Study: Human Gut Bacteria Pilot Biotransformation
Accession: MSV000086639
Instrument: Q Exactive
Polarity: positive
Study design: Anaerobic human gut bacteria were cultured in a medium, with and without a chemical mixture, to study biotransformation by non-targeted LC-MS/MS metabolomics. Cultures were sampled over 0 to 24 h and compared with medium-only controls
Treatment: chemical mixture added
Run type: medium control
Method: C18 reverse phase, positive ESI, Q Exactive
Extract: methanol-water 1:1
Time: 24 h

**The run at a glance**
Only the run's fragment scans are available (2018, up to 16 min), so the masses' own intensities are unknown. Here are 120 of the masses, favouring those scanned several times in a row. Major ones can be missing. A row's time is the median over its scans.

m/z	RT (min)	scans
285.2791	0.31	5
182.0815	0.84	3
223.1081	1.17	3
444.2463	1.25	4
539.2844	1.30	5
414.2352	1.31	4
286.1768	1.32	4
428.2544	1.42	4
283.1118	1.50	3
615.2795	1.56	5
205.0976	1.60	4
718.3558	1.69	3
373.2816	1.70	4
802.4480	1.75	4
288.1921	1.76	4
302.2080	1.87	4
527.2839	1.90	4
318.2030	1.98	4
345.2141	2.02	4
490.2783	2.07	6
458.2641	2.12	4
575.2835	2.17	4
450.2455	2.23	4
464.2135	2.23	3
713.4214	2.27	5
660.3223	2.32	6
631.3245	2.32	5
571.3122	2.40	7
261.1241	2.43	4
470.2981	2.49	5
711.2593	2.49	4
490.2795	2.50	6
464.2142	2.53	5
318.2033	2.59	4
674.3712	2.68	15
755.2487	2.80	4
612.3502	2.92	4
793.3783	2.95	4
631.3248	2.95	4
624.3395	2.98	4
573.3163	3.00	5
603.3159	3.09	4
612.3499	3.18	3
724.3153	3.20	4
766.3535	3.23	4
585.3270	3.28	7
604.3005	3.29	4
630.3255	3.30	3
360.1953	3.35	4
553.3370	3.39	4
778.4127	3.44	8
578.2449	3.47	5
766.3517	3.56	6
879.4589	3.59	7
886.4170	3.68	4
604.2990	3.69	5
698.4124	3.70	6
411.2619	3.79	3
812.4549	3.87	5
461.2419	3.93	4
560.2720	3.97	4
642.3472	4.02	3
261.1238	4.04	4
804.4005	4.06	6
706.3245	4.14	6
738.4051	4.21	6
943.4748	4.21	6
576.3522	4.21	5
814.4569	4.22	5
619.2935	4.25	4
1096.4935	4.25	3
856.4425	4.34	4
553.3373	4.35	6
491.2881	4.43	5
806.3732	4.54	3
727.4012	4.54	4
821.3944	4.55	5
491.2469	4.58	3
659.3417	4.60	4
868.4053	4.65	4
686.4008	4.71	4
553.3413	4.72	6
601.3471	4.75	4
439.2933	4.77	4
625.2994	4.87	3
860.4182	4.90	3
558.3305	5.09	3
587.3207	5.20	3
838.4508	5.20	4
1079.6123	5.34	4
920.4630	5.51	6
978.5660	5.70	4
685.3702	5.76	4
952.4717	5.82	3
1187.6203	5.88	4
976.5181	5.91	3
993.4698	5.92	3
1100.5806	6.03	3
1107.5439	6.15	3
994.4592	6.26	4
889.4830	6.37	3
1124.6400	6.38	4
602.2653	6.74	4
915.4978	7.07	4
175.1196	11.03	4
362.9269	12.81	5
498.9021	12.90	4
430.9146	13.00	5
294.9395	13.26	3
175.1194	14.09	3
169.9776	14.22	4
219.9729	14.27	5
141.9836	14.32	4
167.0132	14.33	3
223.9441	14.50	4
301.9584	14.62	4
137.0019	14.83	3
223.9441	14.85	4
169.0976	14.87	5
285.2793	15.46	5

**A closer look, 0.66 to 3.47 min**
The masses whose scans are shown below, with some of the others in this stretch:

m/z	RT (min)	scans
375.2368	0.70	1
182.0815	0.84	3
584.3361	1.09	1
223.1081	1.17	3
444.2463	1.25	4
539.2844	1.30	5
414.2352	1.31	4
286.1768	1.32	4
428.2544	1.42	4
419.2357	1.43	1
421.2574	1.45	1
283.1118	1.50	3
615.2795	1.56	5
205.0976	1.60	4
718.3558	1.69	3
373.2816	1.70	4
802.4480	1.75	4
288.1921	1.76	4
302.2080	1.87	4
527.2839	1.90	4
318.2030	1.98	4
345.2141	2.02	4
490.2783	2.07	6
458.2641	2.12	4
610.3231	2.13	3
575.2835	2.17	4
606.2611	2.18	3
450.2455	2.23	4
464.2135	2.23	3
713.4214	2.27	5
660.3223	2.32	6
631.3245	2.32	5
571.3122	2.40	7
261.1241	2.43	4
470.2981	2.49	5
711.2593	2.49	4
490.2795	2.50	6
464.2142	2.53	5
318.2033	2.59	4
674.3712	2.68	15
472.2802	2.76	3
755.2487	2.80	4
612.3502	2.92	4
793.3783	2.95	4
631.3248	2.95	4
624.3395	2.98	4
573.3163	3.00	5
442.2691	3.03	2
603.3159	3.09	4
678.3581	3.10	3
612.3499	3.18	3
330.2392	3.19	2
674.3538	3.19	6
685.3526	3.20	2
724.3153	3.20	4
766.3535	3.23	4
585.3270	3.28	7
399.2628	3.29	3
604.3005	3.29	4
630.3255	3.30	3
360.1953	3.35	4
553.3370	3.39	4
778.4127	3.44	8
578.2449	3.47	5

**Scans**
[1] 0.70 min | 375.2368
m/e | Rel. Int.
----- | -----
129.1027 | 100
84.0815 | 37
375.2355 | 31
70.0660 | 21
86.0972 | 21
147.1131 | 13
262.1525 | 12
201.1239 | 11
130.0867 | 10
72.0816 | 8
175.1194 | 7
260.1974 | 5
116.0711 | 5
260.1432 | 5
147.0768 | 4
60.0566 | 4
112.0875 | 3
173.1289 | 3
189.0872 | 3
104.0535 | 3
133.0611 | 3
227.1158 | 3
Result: Tentative composition C15H31N6O5+. Estimated probability 0.53.
Peaks:
- 70.0660 C4H8N+
- 72.0816 C4H10N+
- 84.0815 C5H10N+
- 86.0972 C5H12N+
- 116.0711 C5H10NO2+
- 129.1027 C6H13N2O+
- 130.0867 C6H12NO2+
- 147.1131 C6H15N2O2+
- 175.1194 C6H15N4O2+
- 201.1239 C9H17N2O3+
- 260.1974 C12H26N3O3+
- 262.1525 C9H20N5O4+
- 375.2355 C15H31N6O5+ (precursor)

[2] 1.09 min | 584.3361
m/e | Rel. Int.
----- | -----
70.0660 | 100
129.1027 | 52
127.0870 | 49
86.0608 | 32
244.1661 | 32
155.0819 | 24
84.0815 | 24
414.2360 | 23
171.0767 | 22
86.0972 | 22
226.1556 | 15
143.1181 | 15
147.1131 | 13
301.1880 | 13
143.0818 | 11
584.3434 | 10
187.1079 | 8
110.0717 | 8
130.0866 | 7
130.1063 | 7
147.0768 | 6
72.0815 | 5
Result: Small ions: 171.0767 C7H11N2O3+, 155.0819 C7H11N2O2+, 147.1131 C6H15N2O2+, 147.0768 C5H11N2O3+, 143.1181 C7H15N2O+, 143.0818 C6H11N2O2+, 130.0866 C6H12NO2+, 129.1027 C6H13N2O+, 127.0870 C6H11N2O+, 110.0717 C5H8N3+, 86.0972 C5H12N+, 86.0608 C4H8NO+, 84.0815 C5H10N+, 72.0815 C4H10N+. Commonly read as 86.0972 (leucine or isoleucine immonium), 84.0815 (lysine or pipecolate immonium), though other structures fit.

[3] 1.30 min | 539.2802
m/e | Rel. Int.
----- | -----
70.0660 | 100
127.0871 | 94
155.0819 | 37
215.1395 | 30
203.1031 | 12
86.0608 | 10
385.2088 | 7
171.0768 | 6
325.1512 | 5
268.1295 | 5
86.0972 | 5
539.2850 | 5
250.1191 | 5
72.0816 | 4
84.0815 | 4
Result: Small ions: 171.0768 C7H11N2O3+, 155.0819 C7H11N2O2+, 127.0871 C6H11N2O+, 86.0608 C4H8NO+.

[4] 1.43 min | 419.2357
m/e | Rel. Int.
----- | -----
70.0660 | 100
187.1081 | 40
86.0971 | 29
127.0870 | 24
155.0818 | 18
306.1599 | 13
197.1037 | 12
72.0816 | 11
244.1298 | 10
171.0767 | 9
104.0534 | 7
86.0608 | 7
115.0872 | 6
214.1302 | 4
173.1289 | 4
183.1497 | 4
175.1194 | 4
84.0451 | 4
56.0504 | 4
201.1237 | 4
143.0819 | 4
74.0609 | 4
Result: Small ions: 171.0767 C7H11N2O3+, 155.0818 C7H11N2O2+, 127.0870 C6H11N2O+, 115.0872 C5H11N2O+, 86.0971 C5H12N+, 86.0608 C4H8NO+, 72.0816 C4H10N+, 70.0660 C4H8N+. Commonly read as 86.0971 (leucine or isoleucine immonium), 70.0660 (proline immonium), though other structures fit.

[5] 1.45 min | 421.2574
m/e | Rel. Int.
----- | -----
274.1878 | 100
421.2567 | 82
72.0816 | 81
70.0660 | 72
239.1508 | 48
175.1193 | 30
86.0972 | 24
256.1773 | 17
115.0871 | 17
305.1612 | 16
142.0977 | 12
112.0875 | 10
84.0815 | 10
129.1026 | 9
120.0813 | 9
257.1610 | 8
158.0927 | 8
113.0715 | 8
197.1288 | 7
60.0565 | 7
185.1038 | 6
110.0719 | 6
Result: Likely formula C20H32N6O4 ([M+H]+, ion C20H33N6O4+). Estimated probability 0.84.
Ranked candidates for C20H32N6O4 [M+H]+:
- Val-Arg-Phe, CC(C)C(N)C(=O)NC(CCCN=C(N)N)C(=O)NC(Cc1ccccc1)C(=O)O 48%
- not listed 52%
Peaks:
- 70.0660 C4H8N+
- 72.0816 C4H10N+
- 84.0815 C5H10N+
- 86.0972 C5H12N+
- 110.0719 C5H8N3+
- 112.0875 C5H10N3+
- 113.0715 C5H9N2O+
- 115.0871 C5H11N2O+
- 120.0813 C8H10N+
- 129.1026 C6H13N2O+
- 142.0977 C6H12N3O+
- 158.0927 C6H12N3O2+
- 175.1193 C6H15N4O2+
- 185.1038 C7H13N4O2+
- 197.1288 C10H17N2O2+
- 239.1508 C11H19N4O2+
- 256.1773 C11H22N5O2+
- 257.1610 C11H21N4O3+
- 274.1878 C11H24N5O3+
- 305.1612 C15H21N4O3+
- 421.2567 C20H33N6O4+ (precursor)

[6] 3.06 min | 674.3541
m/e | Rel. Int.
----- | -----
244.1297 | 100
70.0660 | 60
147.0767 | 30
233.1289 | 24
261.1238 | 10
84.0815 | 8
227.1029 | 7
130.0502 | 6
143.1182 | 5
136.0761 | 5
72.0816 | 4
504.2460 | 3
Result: Tentatively CC(N)C(=O)NC(C(=O)N1CCCC1C(=O)NC(Cc1ccc(O)cc1)C(=O)N1CCCC1C(=O)NC(CCC(N)=O)C(=O)O)C(C)C or a related isomer (C32H47N7O9, [M+H]+). Estimated probability 0.56.
Peaks:
- 70.0660 C4H8N+
- 84.0815 C5H10N+
- 130.0502 C5H8NO3+
- 136.0761 C8H10NO+
- 143.1182 C7H15N2O+
- 147.0767 C5H11N2O3+
- 227.1029 C10H15N2O4+
- 233.1289 C13H17N2O2+
- 244.1297 C10H18N3O4+
- 261.1238 C14H17N2O3+

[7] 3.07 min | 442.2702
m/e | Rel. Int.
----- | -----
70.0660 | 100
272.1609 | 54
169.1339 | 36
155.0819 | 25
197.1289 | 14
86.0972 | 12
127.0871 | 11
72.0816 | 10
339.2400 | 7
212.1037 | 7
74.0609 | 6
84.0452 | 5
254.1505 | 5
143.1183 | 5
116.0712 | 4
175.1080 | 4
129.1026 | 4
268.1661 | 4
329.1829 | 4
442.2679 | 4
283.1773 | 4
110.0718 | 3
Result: Small ions: 169.1339 C9H17N2O+, 155.0819 C7H11N2O2+, 127.0871 C6H11N2O+, 86.0972 C5H12N+, 84.0452 C4H6NO+, 74.0609 C3H8NO+, 72.0816 C4H10N+.

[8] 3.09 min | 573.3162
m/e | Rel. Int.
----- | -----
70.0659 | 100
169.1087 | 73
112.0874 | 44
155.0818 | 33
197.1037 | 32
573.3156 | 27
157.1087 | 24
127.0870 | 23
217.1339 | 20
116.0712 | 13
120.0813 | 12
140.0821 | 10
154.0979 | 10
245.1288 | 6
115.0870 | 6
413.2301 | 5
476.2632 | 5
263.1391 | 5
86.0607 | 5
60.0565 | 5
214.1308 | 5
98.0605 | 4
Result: Tentatively NC(N)=NCCCC(N)C(=O)NCC(=O)N1CCCC1C(=O)NC(Cc1ccccc1)C(=O)N1CCCC1C(=O)O or a related isomer (C27H40N8O6, [M+H]+). Estimated probability 0.52.
Ranked candidates for C27H40N8O6 [M+H]+:
- NC(N)=NCCCC(N)C(=O)NCC(=O)N1CCCC1C(=O)NC(Cc1ccccc1)C(=O)N1CCCC1C(=O)O 14%
- not listed 86%
Peaks:
- 70.0659 C4H8N+
- 86.0607 C4H8NO+
- 98.0605 C5H8NO+
- 112.0874 C5H10N3+
- 115.0870 C5H11N2O+
- 116.0712 C5H10NO2+
- 120.0813 C8H10N+
- 127.0870 C6H11N2O+
- 140.0821 C6H10N3O+
- 154.0979 C7H12N3O+
- 155.0818 C7H11N2O2+
- 157.1087 C6H13N4O+
- 169.1087 C7H13N4O+
- 197.1037 C8H13N4O2+
- 214.1308 C8H16N5O2+
- 217.1339 C13H17N2O+
- 245.1288 C14H17N2O2+
- 263.1391 C14H19N2O3+
- 413.2301 C21H29N6O3+
- 476.2632 C22H34N7O5+
- 573.3156 C27H41N8O6+ (precursor)

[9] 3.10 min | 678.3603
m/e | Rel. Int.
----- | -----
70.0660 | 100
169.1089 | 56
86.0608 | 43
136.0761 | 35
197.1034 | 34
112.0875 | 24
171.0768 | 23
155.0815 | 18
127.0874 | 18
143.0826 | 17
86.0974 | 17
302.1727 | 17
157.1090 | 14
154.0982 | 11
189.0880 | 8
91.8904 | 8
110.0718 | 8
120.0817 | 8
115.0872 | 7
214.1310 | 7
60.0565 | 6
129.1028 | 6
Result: Tentative composition C30H48N9O9+. Estimated probability 0.69.
Ranked candidates for C30H47N9O9 [M+H]+:
- CC(C)CC(NC(=O)CNC(=O)C1CC(O)CN1C(=O)C(Cc1ccc(O)cc1)NC(=O)CNC(=O)C(N)CCCNC(=N)N)C(=O)O (in silico) 11%
- not listed 89%
Peaks:
- 70.0660 C4H8N+
- 86.0608 C4H8NO+
- 86.0974 C5H12N+
- 110.0718 C5H8N3+
- 112.0875 C5H10N3+
- 115.0872 C5H11N2O+
- 120.0817 C8H10N+
- 127.0874 C6H11N2O+
- 129.1028 C6H13N2O+
- 136.0761 C8H10NO+
- 143.0826 C6H11N2O2+
- 154.0982 C7H12N3O+
- 155.0815 C7H11N2O2+
- 157.1090 C6H13N4O+
- 169.1089 C7H13N4O+
- 171.0768 C7H11N2O3+
- 214.1310 C8H16N5O2+

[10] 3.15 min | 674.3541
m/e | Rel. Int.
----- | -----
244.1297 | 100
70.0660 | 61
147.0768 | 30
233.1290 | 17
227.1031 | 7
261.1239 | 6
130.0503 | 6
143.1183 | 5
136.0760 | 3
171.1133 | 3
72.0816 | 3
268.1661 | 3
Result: Tentatively CC(N)C(=O)NC(C(=O)N1CCCC1C(=O)NC(Cc1ccc(O)cc1)C(=O)N1CCCC1C(=O)NC(CCC(N)=O)C(=O)O)C(C)C or a related isomer (C32H47N7O9, [M+H]+). Estimated probability 0.56.
Peaks:
- 70.0660 C4H8N+
- 130.0503 C5H8NO3+
- 143.1183 C7H15N2O+
- 147.0768 C5H11N2O3+
- 227.1031 C10H15N2O4+
- 233.1290 C13H17N2O2+
- 244.1297 C10H18N3O4+
- 261.1239 C14H17N2O3+

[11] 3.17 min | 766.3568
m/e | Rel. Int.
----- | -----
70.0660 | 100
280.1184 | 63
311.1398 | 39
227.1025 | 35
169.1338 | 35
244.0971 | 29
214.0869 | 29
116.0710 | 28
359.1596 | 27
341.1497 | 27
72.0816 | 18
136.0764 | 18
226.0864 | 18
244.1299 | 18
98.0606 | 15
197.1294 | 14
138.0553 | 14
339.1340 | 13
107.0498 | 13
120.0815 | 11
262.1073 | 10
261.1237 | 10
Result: Small ions: 169.1338 C9H17N2O+, 138.0553 C7H8NO2+, 136.0764 C8H10NO+, 120.0815 C8H10N+, 116.0710 C5H10NO2+, 107.0498 C7H7O+, 98.0606 C5H8NO+, 72.0816 C4H10N+. Commonly read as 136.0764 (tyrosine immonium), though other structures fit.

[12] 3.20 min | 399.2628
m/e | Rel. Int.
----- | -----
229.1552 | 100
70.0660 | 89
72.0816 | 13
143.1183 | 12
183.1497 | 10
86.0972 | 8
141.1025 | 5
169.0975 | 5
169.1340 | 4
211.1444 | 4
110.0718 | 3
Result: Tentatively CCC(C)C(NC(=O)C1CCCN1C(=O)C(NC(=O)C(C)N)C(C)C)C(=O)O or a related isomer (C19H34N4O5, [M+H]+). Estimated probability 0.52.
Ranked candidates for C19H34N4O5 [M+H]+:
- CCC(C)C(NC(=O)C1CCCN1C(=O)C(NC(=O)C(C)N)C(C)C)C(=O)O 36%
- CC(C)CC(NC(=O)C1CCCN1C(=O)C(NC(=O)C(C)N)C(C)C)C(=O)O (in silico) 3%
- not listed 61%
Peaks:
- 70.0660 C4H8N+
- 72.0816 C4H10N+
- 86.0972 C5H12N+
- 141.1025 C7H13N2O+
- 143.1183 C7H15N2O+
- 169.0975 C8H13N2O2+
- 183.1497 C10H19N2O+
- 229.1552 C11H21N2O3+

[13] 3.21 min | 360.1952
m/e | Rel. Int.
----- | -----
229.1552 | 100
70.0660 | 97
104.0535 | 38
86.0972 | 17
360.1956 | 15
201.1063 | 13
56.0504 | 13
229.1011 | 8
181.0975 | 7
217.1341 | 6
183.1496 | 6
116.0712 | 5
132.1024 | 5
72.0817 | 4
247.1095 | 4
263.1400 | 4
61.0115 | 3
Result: Likely formula C16H29N3O4S ([M+H]+, ion C16H30N3O4S+). Estimated probability 0.90.
Ranked candidates for C16H29N3O4S [M+H]+:
- Met-Pro-Leu, CSCCC(N)C(=O)N1CCCC1C(=O)NC(CC(C)C)C(=O)O 20%
- Met-Pro-Ile, CCC(C)C(NC(=O)C1CCCN1C(=O)C(N)CCSC)C(=O)O 17%
- not listed 63%
Peaks:
- 56.0504 C3H6N+
- 70.0660 C4H8N+
- 72.0817 C4H10N+
- 86.0972 C5H12N+
- 104.0535 C4H10NS+
- 116.0712 C5H10NO2+
- 132.1024 C6H14NO2+
- 181.0975 C9H13N2O2+
- 183.1496 C10H19N2O+
- 201.1063 C9H17N2OS+
- 217.1341 C13H17N2O+
- 229.1011 C10H17N2O2S+
- 229.1552 C11H21N2O3+
- 360.1956 C16H30N3O4S+ (precursor)

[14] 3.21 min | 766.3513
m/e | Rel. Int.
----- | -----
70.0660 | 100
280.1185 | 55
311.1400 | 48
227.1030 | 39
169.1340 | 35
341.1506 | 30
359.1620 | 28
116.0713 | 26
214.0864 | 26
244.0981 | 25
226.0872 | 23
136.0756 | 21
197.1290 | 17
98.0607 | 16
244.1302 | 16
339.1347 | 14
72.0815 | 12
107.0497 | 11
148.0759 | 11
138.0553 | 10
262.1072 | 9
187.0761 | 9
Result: Likely formula C35H51N5O14 ([M+H]+, ion C35H52N5O14+). Estimated probability 0.80.
Ranked candidates for C35H51N5O14 [M+H]+:
- CC(C)C(NC(=O)C1CCCN1C(=O)C(Cc1ccc(O)cc1)NCC(=O)C(O)C(O)C(O)CO)C(=O)NC(CCC(=O)O)C(=O)N1CCCC1C(=O)O (in silico) 19%
- not listed 81%
Peaks:
- 70.0660 C4H8N+
- 72.0815 C4H10N+
- 98.0607 C5H8NO+
- 107.0497 C7H7O+
- 116.0713 C5H10NO2+
- 136.0756 C8H10NO+
- 138.0553 C7H8NO2+
- 148.0759 C9H10NO+
- 169.1340 C9H17N2O+
- 187.0761 C12H11O2+
- 197.1290 C10H17N2O2+
- 214.0864 C13H12NO2+
- 226.0872 C14H12NO2+
- 227.1030 C10H15N2O4+
- 244.0981 C14H14NO3+
- 244.1302 C10H18N3O4+
- 280.1185 C14H18NO5+
- 311.1400 C18H19N2O3+
- 339.1347 C19H19N2O4+
- 341.1506 C19H21N2O4+
- 359.1620 C19H23N2O5+

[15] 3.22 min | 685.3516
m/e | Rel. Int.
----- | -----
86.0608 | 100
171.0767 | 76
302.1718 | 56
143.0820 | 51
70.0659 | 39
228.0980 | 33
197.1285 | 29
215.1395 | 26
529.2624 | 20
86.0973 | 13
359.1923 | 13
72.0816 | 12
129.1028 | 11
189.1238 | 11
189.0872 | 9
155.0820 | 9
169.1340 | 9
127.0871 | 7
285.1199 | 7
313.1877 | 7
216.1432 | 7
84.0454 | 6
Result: Tentative composition C29H49N8O11+. The call may need more than this one scan. Estimated probability 0.53.
Peaks:
- 70.0659 C4H8N+
- 72.0816 C4H10N+
- 84.0454 C4H6NO+
- 86.0608 C4H8NO+
- 86.0973 C5H12N+
- 127.0871 C6H11N2O+
- 129.1028 C6H13N2O+
- 143.0820 C6H11N2O2+
- 155.0820 C7H11N2O2+
- 169.1340 C9H17N2O+
- 171.0767 C7H11N2O3+
- 189.0872 C7H13N2O4+
- 189.1238 C8H17N2O3+
- 197.1285 C10H17N2O2+
- 215.1395 C10H19N2O3+
- 228.0980 C9H14N3O4+
- 302.1718 C13H24N3O5+
- 529.2624 C22H37N6O9+

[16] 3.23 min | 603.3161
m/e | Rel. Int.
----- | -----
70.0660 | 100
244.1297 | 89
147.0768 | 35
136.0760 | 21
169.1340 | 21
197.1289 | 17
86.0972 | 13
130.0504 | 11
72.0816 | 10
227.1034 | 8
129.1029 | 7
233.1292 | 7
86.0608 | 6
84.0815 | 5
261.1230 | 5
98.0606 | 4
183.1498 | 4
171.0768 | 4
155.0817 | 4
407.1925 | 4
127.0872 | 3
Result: Likely CC(C)C(N)C(=O)N1CCCC1C(=O)NC(Cc1ccc(O)cc1)C(=O)N1CCCC1C(=O)NC(CCC(N)=O)C(=O)O or a close isomer (C29H42N6O8, [M+H]+). Estimated probability 0.76.
Peaks:
- 70.0660 C4H8N+
- 72.0816 C4H10N+
- 84.0815 C5H10N+
- 86.0608 C4H8NO+
- 86.0972 C5H12N+
- 98.0606 C5H8NO+
- 129.1029 C6H13N2O+
- 130.0504 C5H8NO3+
- 136.0760 C8H10NO+
- 147.0768 C5H11N2O3+
- 169.1340 C9H17N2O+
- 197.1289 C10H17N2O2+
- 227.1034 C10H15N2O4+
- 233.1292 C13H17N2O2+
- 244.1297 C10H18N3O4+

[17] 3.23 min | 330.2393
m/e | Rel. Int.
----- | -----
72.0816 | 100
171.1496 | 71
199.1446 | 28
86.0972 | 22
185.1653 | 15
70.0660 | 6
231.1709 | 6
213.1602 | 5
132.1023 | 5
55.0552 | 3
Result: Likely formula C16H31N3O4 ([M+H]+, ion C16H32N3O4+). Estimated probability 0.99.
Ranked candidates for C16H31N3O4 [M+H]+:
- Val-Val-Leu, CC(C)CC(NC(=O)C(NC(=O)C(N)C(C)C)C(C)C)C(=O)O 29%
- Val-Val-Ile, CCC(C)C(NC(=O)C(NC(=O)C(N)C(C)C)C(C)C)C(=O)O 18%
- not listed 53%
Peaks:
- 70.0660 C4H8N+
- 72.0816 C4H10N+
- 86.0972 C5H12N+
- 132.1023 C6H14NO2+
- 171.1496 C9H19N2O+
- 185.1653 C10H21N2O+
- 199.1446 C10H19N2O2+
- 213.1602 C11H21N2O2+
- 231.1709 C11H23N2O3+

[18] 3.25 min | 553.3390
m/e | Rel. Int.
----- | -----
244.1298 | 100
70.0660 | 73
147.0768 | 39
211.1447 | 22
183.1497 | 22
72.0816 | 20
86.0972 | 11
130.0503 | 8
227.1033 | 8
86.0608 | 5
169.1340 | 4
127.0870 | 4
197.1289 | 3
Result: Small ions: 147.0768 C5H11N2O3+, 130.0503 C5H8NO3+, 86.0972 C5H12N+.

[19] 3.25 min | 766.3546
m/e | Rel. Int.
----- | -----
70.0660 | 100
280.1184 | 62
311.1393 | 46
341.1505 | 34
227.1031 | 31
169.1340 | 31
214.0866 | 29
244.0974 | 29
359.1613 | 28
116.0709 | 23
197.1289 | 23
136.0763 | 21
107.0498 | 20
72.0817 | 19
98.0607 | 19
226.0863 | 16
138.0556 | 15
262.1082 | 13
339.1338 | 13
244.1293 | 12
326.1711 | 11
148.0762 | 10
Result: Tentative composition C35H52N5O14+. Estimated probability 0.81.
Peaks:
- 70.0660 C4H8N+
- 72.0817 C4H10N+
- 98.0607 C5H8NO+
- 107.0498 C7H7O+
- 116.0709 C5H10NO2+
- 136.0763 C8H10NO+
- 138.0556 C7H8NO2+
- 148.0762 C9H10NO+
- 169.1340 C9H17N2O+
- 197.1289 C10H17N2O2+
- 214.0866 C13H12NO2+
- 226.0863 C14H12NO2+
- 227.1031 C10H15N2O4+
- 244.0974 C14H14NO3+
- 244.1293 C10H18N3O4+
- 262.1082 C14H16NO4+
- 280.1184 C14H18NO5+
- 311.1393 C18H19N2O3+
- 326.1711 C15H24N3O5+
- 341.1505 C19H21N2O4+
- 359.1613 C19H23N2O5+

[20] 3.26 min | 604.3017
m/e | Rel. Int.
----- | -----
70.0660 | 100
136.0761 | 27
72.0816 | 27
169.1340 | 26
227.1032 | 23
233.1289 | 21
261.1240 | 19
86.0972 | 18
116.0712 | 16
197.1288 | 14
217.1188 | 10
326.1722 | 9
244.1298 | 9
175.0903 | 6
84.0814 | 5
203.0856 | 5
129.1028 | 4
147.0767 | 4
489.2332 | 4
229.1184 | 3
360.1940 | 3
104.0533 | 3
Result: Small ions: 169.1340 C9H17N2O+, 136.0761 C8H10NO+, 116.0712 C5H10NO2+, 86.0972 C5H12N+, 72.0816 C4H10N+. Commonly read as 136.0761 (tyrosine immonium), 86.0972 (leucine or isoleucine immonium), though other structures fit.

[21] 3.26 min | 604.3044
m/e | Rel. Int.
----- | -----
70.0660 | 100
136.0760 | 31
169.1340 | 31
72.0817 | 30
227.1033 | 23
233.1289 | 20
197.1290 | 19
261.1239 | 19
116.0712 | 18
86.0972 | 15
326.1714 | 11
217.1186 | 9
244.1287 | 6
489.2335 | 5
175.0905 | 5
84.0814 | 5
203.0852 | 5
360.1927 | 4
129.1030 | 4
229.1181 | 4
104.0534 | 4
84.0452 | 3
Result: Small ions: 169.1340 C9H17N2O+, 136.0760 C8H10NO+, 116.0712 C5H10NO2+, 86.0972 C5H12N+. Commonly read as 136.0760 (tyrosine immonium), 86.0972 (leucine or isoleucine immonium), though other structures fit.

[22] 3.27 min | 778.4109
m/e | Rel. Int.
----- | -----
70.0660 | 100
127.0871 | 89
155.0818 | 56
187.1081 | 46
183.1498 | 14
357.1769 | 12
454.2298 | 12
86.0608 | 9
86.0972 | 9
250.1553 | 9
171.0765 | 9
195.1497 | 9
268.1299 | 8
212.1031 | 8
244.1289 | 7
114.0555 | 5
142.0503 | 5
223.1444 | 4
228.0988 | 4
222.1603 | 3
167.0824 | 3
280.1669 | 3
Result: Likely formula C35H55N9O11 ([M+H]+, ion C35H56N9O11+). Estimated probability 0.89.
Ranked candidates for C35H55N9O11 [M+H]+:
- CC(C)CC(NC(=O)C1CCCN1C(=O)CN)C(=O)NCC(=O)N1CCCC1C(=O)N1CC(O)CC1C(=O)NCC(=O)N1CCCC1C(=O)NC(C)C(=O)O (in silico) 11%
- not listed 89%
Peaks:
- 70.0660 C4H8N+
- 86.0608 C4H8NO+
- 86.0972 C5H12N+
- 114.0555 C5H8NO2+
- 127.0871 C6H11N2O+
- 142.0503 C6H8NO3+
- 155.0818 C7H11N2O2+
- 171.0765 C7H11N2O3+
- 183.1498 C10H19N2O+
- 187.1081 C8H15N2O3+
- 195.1497 C11H19N2O+
- 212.1031 C9H14N3O3+
- 250.1553 C13H20N3O2+
- 268.1299 C12H18N3O4+

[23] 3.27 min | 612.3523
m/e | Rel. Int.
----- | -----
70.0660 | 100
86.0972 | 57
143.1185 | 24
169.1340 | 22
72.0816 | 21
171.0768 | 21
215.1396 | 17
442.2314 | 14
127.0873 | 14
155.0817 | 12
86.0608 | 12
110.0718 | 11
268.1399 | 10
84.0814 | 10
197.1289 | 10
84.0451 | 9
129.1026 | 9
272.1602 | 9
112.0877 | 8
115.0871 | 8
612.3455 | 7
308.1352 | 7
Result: Small ions: 171.0768 C7H11N2O3+, 169.1340 C9H17N2O+, 155.0817 C7H11N2O2+, 143.1185 C7H15N2O+, 129.1026 C6H13N2O+, 127.0873 C6H11N2O+, 115.0871 C5H11N2O+, 110.0718 C5H8N3+, 86.0972 C5H12N+, 86.0608 C4H8NO+, 84.0814 C5H10N+, 84.0451 C4H6NO+, 72.0816 C4H10N+. Commonly read as 86.0972 (leucine or isoleucine immonium), though other structures fit.

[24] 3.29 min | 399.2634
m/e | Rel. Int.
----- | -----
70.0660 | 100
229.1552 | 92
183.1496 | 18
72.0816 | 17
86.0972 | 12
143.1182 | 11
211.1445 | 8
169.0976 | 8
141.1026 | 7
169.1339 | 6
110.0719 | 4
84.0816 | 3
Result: Small ions: 169.1339 C9H17N2O+, 169.0976 C8H13N2O2+, 143.1182 C7H15N2O+, 141.1026 C7H13N2O+, 86.0972 C5H12N+, 72.0816 C4H10N+.

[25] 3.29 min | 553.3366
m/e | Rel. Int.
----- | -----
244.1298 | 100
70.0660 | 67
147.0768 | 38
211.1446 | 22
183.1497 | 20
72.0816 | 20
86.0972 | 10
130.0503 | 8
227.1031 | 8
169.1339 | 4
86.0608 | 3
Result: Tentatively CC(C)CC(N)C(=O)N1CCCC1C(=O)NC(C(=O)N1CCCC1C(=O)NC(CCC(N)=O)C(=O)O)C(C)C or a related isomer (C26H44N6O7, [M+H]+). Estimated probability 0.55.
Peaks:
- 70.0660 C4H8N+
- 72.0816 C4H10N+
- 86.0972 C5H12N+
- 130.0503 C5H8NO3+
- 147.0768 C5H11N2O3+
- 183.1497 C10H19N2O+
- 211.1446 C11H19N2O2+
- 227.1031 C10H15N2O4+
- 244.1298 C10H18N3O4+

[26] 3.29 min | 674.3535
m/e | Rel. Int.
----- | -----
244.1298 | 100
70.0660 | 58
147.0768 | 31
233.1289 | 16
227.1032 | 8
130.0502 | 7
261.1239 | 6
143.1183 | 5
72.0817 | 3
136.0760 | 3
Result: Tentatively CC(N)C(=O)NC(C(=O)N1CCCC1C(=O)NC(Cc1ccc(O)cc1)C(=O)N1CCCC1C(=O)NC(CCC(N)=O)C(=O)O)C(C)C or a related isomer (C32H47N7O9, [M+H]+). Estimated probability 0.56.
Peaks:
- 70.0660 C4H8N+
- 130.0502 C5H8NO3+
- 143.1183 C7H15N2O+
- 147.0768 C5H11N2O3+
- 227.1032 C10H15N2O4+
- 233.1289 C13H17N2O2+
- 244.1298 C10H18N3O4+
- 261.1239 C14H17N2O3+

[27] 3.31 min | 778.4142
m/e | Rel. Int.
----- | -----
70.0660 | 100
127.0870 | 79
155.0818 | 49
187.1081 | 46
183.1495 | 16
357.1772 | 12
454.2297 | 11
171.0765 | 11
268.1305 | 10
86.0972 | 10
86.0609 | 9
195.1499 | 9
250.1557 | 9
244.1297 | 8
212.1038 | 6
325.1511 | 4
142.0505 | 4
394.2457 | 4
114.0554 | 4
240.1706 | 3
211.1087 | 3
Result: Likely formula C35H55N9O11 ([M+H]+, ion C35H56N9O11+). Estimated probability 0.89. Class: Polypeptides.
Ranked candidates for C35H55N9O11 [M+H]+:
- CC(C)CC(NC(=O)C1CCCN1C(=O)CN)C(=O)NCC(=O)N1CCCC1C(=O)N1CC(O)CC1C(=O)NCC(=O)N1CCCC1C(=O)NC(C)C(=O)O (in silico) 11%
- not listed 89%
Peaks:
- 70.0660 C4H8N+
- 86.0609 C4H8NO+
- 86.0972 C5H12N+
- 127.0870 C6H11N2O+
- 155.0818 C7H11N2O2+
- 171.0765 C7H11N2O3+
- 183.1495 C10H19N2O+
- 187.1081 C8H15N2O3+
- 195.1499 C11H19N2O+
- 212.1038 C9H14N3O3+
- 244.1297 C10H18N3O4+
- 250.1557 C13H20N3O2+

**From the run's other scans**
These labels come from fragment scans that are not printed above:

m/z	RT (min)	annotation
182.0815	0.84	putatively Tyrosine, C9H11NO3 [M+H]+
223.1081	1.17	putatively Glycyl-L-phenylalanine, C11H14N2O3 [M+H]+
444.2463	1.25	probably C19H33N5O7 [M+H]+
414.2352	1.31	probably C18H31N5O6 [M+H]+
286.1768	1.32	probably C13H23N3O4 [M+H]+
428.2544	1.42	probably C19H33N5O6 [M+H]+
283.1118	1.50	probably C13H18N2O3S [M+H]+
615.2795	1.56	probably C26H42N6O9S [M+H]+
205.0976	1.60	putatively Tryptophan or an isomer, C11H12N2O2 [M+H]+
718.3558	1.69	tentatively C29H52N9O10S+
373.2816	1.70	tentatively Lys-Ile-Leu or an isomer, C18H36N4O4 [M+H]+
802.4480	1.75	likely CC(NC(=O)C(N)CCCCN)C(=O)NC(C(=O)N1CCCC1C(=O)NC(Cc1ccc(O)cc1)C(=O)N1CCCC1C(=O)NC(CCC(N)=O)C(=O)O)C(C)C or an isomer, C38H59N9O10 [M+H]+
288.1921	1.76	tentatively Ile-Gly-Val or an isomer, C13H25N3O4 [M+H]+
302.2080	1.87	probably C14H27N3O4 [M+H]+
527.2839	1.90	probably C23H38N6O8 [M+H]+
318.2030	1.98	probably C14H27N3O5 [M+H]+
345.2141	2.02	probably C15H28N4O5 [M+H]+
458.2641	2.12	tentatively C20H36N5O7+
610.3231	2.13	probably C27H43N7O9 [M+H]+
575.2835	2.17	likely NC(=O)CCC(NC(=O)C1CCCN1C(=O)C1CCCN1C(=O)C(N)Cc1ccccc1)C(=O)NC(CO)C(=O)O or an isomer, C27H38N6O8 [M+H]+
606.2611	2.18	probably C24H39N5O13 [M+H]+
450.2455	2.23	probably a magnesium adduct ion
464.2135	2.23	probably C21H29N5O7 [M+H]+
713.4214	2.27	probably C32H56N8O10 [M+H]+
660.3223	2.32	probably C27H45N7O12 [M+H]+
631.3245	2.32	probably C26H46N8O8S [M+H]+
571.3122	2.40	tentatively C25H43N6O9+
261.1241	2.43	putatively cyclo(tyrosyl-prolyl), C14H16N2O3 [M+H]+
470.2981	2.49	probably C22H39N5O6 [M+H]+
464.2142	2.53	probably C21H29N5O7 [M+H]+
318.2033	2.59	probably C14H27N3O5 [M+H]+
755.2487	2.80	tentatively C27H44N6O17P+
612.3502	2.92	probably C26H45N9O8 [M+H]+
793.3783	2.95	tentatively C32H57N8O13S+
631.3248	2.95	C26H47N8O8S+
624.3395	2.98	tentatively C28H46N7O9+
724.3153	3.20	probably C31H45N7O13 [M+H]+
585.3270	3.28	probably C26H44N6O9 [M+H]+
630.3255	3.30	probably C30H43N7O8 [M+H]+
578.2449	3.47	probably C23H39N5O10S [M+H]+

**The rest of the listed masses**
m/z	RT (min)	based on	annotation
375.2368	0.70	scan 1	tentatively C15H31N6O5+
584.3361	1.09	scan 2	unknown
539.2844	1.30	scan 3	unknown
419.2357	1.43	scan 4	unknown
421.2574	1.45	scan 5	probably C20H32N6O4 [M+H]+
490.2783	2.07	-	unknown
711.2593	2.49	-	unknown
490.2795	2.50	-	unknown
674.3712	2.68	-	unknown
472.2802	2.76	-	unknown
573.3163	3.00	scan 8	tentatively NC(N)=NCCCC(N)C(=O)NCC(=O)N1CCCC1C(=O)NC(Cc1ccccc1)C(=O)N1CCCC1C(=O)O or an isomer, C27H40N8O6 [M+H]+
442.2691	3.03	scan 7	unknown
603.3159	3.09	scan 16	likely CC(C)C(N)C(=O)N1CCCC1C(=O)NC(Cc1ccc(O)cc1)C(=O)N1CCCC1C(=O)NC(CCC(N)=O)C(=O)O or an isomer, C29H42N6O8 [M+H]+
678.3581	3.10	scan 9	tentatively C30H48N9O9+
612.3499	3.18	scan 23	unknown
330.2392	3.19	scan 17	probably C16H31N3O4 [M+H]+
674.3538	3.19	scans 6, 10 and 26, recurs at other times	tentatively CC(N)C(=O)NC(C(=O)N1CCCC1C(=O)NC(Cc1ccc(O)cc1)C(=O)N1CCCC1C(=O)NC(CCC(N)=O)C(=O)O)C(C)C or an isomer, C32H47N7O9 [M+H]+ (perhaps background, or a peak's tail)
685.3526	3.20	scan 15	tentatively C29H49N8O11+
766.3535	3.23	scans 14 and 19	probably C35H51N5O14 [M+H]+
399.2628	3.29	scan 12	tentatively CCC(C)C(NC(=O)C1CCCN1C(=O)C(NC(=O)C(C)N)C(C)C)C(=O)O or an isomer, C19H34N4O5 [M+H]+
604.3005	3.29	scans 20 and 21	unknown
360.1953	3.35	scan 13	probably C16H29N3O4S [M+H]+
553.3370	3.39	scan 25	tentatively CC(C)CC(N)C(=O)N1CCCC1C(=O)NC(C(=O)N1CCCC1C(=O)NC(CCC(N)=O)C(=O)O)C(C)C or an isomer, C26H44N6O7 [M+H]+
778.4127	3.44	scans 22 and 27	probably C35H55N9O11 [M+H]+